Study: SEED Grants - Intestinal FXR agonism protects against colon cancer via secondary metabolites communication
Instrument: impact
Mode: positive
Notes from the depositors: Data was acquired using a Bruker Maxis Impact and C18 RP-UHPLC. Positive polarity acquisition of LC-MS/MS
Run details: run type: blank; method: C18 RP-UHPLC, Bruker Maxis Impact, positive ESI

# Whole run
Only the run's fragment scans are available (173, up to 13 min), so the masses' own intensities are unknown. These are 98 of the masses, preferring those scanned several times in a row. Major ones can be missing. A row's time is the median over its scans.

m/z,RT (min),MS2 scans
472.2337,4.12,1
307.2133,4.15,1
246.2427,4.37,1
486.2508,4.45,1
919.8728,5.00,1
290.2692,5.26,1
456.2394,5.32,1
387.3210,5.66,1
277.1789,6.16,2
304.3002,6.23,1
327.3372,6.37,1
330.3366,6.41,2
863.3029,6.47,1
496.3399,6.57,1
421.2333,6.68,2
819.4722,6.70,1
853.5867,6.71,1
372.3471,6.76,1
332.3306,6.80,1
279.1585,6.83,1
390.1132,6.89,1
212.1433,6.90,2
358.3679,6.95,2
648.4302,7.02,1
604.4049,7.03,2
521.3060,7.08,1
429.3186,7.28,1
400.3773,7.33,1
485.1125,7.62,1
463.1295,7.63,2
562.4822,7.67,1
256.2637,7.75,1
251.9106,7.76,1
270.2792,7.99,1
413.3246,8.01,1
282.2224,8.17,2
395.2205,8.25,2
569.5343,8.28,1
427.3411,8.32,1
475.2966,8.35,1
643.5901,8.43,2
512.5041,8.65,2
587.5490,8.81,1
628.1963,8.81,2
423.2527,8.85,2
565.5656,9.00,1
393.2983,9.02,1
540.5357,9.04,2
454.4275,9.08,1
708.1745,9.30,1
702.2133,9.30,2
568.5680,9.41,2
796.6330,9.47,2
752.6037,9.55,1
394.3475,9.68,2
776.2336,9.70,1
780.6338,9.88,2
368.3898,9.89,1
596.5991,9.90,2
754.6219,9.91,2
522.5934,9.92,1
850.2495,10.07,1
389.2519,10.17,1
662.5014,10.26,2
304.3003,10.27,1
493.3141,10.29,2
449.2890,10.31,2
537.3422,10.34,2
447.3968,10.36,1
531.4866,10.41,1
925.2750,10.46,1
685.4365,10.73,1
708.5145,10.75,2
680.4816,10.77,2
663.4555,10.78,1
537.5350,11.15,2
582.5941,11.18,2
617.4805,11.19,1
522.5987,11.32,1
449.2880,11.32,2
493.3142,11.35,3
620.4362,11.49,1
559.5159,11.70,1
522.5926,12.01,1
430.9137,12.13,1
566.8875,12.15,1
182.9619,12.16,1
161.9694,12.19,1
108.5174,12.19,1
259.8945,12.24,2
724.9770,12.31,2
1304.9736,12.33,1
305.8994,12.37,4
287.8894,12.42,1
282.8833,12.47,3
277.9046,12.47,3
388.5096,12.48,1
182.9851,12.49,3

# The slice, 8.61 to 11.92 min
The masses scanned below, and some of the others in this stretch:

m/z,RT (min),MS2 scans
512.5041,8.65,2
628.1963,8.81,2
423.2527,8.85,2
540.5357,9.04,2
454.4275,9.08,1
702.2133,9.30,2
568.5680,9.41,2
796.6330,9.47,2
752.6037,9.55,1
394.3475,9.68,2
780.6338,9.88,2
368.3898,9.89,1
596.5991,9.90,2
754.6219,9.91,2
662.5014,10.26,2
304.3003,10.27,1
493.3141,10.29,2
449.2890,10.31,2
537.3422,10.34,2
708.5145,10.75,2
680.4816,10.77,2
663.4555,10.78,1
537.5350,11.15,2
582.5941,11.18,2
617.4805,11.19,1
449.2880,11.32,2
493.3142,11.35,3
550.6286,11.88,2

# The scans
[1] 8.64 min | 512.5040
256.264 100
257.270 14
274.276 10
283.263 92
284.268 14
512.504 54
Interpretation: Composition C32H66NO3+; not identified further. (p = 0.94). Class: Fatty Acyls.
Peaks:
  512.504 precursor
  283.263 C18H35O2+
  256.264 C16H34NO+

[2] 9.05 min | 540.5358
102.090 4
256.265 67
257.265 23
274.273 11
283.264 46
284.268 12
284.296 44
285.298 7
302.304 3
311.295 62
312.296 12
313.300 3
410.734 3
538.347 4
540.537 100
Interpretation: Composition C34H70NO3+; not identified further. A better scan would help confirm this.

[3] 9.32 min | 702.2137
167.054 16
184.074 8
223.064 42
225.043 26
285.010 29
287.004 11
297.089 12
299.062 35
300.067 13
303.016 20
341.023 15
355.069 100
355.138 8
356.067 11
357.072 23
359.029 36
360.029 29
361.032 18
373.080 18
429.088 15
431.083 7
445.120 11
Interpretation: Reads as siloxane background ion. (p = 0.95)

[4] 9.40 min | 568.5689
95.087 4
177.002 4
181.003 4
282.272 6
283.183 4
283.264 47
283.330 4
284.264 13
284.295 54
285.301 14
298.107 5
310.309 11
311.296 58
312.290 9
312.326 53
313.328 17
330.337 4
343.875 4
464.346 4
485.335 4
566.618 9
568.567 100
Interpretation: Composition C36H74NO3+; not identified further. (p = 0.96). Class: Fatty Acyls. A better scan would help confirm this.
Peaks:
  568.567 precursor
  330.337 C20H44NO2+
  312.326 C20H42NO+
  312.290 C19H38NO2+
  310.309 C20H40NO+
  284.295 C18H38NO+
  283.264 C18H35O2+

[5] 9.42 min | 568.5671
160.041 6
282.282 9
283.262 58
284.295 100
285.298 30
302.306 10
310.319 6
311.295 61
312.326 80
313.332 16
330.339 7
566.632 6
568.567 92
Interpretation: Composition C36H74NO3+; not identified further. (p = 0.99). Class: Fatty Acyls.
Peaks:
  568.567 precursor
  312.326 C20H42NO+
  311.295 C20H39O2+
  302.306 C18H40NO2+
  284.295 C18H38NO+
  283.262 C18H35O2+

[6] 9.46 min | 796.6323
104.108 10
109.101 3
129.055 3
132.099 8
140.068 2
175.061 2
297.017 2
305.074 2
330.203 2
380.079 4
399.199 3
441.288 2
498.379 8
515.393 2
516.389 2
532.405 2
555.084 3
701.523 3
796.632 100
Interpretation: Low-mass fragments fit 109.101 C8H13+, 104.108 C5H14NO+.

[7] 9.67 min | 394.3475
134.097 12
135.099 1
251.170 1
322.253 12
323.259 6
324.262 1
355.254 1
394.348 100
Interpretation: [M+H]+ of C28H43N, probably DODPA, CC(C)(C)CC(C)(C)c1ccc(Nc2ccc(C(C)(C)CC(C)(C)C)cc2)cc1. (p = 0.70). Class: Benzene and substituted derivatives.
Peaks:
  394.348 precursor
  322.253 C23H32N+
  134.097 C9H12N+
Possible structures for C28H43N [M+H]+ (probability):
  70% DODPA, CC(C)(C)CC(C)(C)c1ccc(Nc2ccc(C(C)(C)CC(C)(C)C)cc2)cc1
  12% CCCCCC(C)(C)c1ccc(Nc2ccc(C(C)(C)CCCCC)cc2)cc1
  4% CCC(C)(C)C(C)(C)c1ccc(Nc2ccc(C(C)(C)C(C)(C)CC)cc2)cc1
  14% not listed

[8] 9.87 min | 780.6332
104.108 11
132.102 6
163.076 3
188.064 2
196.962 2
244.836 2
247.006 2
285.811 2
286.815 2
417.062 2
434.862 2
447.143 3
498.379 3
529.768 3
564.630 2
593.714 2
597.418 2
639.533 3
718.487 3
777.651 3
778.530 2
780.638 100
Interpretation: Ion formula probably C46H86NO8+. A better scan would help confirm this.

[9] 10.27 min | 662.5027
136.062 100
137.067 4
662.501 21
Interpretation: Tentatively adenosylhopane, CC(CCC1OC(n2cnc3c(N)ncnc32)C(O)C1O)C1CCC2(C)C1CCC1(C)C2CCC2C3(C)CCCC(C)(C)C3CCC21C (C40H63N5O3, [M+H]+). (p = 0.51).
Peaks:
  662.501 precursor
  136.062 C5H6N5+
Possible structures for C40H63N5O3 [M+H]+ (probability):
  51% adenosylhopane, CC(CCC1OC(n2cnc3c(N)ncnc32)C(O)C1O)C1CCC2(C)C1CCC1(C)C2CCC2C3(C)CCCC(C)(C)C3CCC21C
  49% not listed

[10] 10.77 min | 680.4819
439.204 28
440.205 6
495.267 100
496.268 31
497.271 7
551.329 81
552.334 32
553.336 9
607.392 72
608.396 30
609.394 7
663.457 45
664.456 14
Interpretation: [M+NH4]+ of C42H63O4P, probably Tris(2,4-di-tert-butylphenyl)phosphate, CC(C)(C)c1ccc(OP(=O)(Oc2ccc(C(C)(C)C)cc2C(C)(C)C)Oc2ccc(C(C)(C)C)cc2C(C)(C)C)c(C(C)(C)C)c1. (p = 0.84). Class: Organic phosphoric acids and derivatives.
Peaks:
  607.392 C38H56O4P+
  551.329 C34H48O4P+
  495.267 C30H40O4P+
  439.204 C26H32O4P+
Possible structures for C42H63O4P [M+NH4]+ (probability):
  84% Tris(2,4-di-tert-butylphenyl)phosphate, CC(C)(C)c1ccc(OP(=O)(Oc2ccc(C(C)(C)C)cc2C(C)(C)C)Oc2ccc(C(C)(C)C)cc2C(C)(C)C)c(C(C)(C)C)c1
  16% not listed

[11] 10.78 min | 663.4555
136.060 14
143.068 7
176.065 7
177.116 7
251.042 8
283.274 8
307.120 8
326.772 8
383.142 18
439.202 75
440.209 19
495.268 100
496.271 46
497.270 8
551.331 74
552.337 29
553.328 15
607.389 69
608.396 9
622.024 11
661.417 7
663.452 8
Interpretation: Elutes with scan 10, and together they fit one molecule, C42H63O4P, as [M+NH4]+ there and [M+H]+ here. [M+H]+ of C42H63O4P, probably Tris(2,4-di-tert-butylphenyl)phosphate, CC(C)(C)c1ccc(OP(=O)(Oc2ccc(C(C)(C)C)cc2C(C)(C)C)Oc2ccc(C(C)(C)C)cc2C(C)(C)C)c(C(C)(C)C)c1. (p = 0.81). Class: Organic phosphoric acids and derivatives.
Peaks:
  663.452 precursor
  607.389 C38H56O4P+
  440.209 C26H33O4P+•
  439.202 C26H32O4P+
  383.142 C22H24O4P+
Possible structures for C42H63O4P [M+H]+ (probability):
  81% Tris(2,4-di-tert-butylphenyl)phosphate, CC(C)(C)c1ccc(OP(=O)(Oc2ccc(C(C)(C)C)cc2C(C)(C)C)Oc2ccc(C(C)(C)C)cc2C(C)(C)C)c(C(C)(C)C)c1
  19% not listed

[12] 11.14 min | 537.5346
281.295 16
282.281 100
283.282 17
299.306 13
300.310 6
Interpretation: Composition C34H69N2O2+; not identified further. A better scan would help confirm this.

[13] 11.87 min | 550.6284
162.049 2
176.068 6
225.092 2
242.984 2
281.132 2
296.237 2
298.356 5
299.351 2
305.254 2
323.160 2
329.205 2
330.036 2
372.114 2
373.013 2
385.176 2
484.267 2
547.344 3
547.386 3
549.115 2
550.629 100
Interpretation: Ion formula probably C38H80N+.

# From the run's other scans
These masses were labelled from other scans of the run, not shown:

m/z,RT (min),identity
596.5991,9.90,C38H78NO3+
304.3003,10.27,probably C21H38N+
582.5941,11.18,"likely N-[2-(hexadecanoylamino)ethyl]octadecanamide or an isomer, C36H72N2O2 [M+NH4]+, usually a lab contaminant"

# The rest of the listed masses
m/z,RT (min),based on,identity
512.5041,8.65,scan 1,C32H66NO3+
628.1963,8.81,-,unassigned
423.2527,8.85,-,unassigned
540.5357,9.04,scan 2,probably C34H70NO3+
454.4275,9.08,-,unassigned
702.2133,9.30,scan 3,probably a siloxane background ion
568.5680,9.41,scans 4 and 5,probably C36H74NO3+
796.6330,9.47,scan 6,unassigned
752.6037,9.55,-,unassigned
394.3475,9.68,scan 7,"likely DODPA, C28H43N [M+H]+, usually a lab contaminant"
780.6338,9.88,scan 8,tentatively C46H86NO8+
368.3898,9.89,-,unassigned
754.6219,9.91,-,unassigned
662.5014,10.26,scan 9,"tentatively adenosylhopane, C40H63N5O3 [M+H]+"
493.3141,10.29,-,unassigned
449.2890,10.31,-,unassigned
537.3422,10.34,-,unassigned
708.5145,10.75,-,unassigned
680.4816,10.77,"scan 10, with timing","probably [M+NH4]+ of the molecule that gives 663.4555 (likely Tris(2,4-di-tert-butylphenyl)phosphate), usually a lab contaminant"
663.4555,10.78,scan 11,"likely Tris(2,4-di-tert-butylphenyl)phosphate, C42H63O4P [M+H]+, usually a lab contaminant"
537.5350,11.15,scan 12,probably C34H69N2O2+
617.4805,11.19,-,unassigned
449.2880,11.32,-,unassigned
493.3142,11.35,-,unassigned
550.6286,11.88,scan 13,tentatively C38H80N+

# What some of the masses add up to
- At 10.78 min, 2 masses probably come from one molecule, likely Tris(2,4-di-tert-butylphenyl)phosphate (C42H63O4P), usually a lab contaminant: 663.4555 [M+H]+ and 680.4816 [M+NH4]+.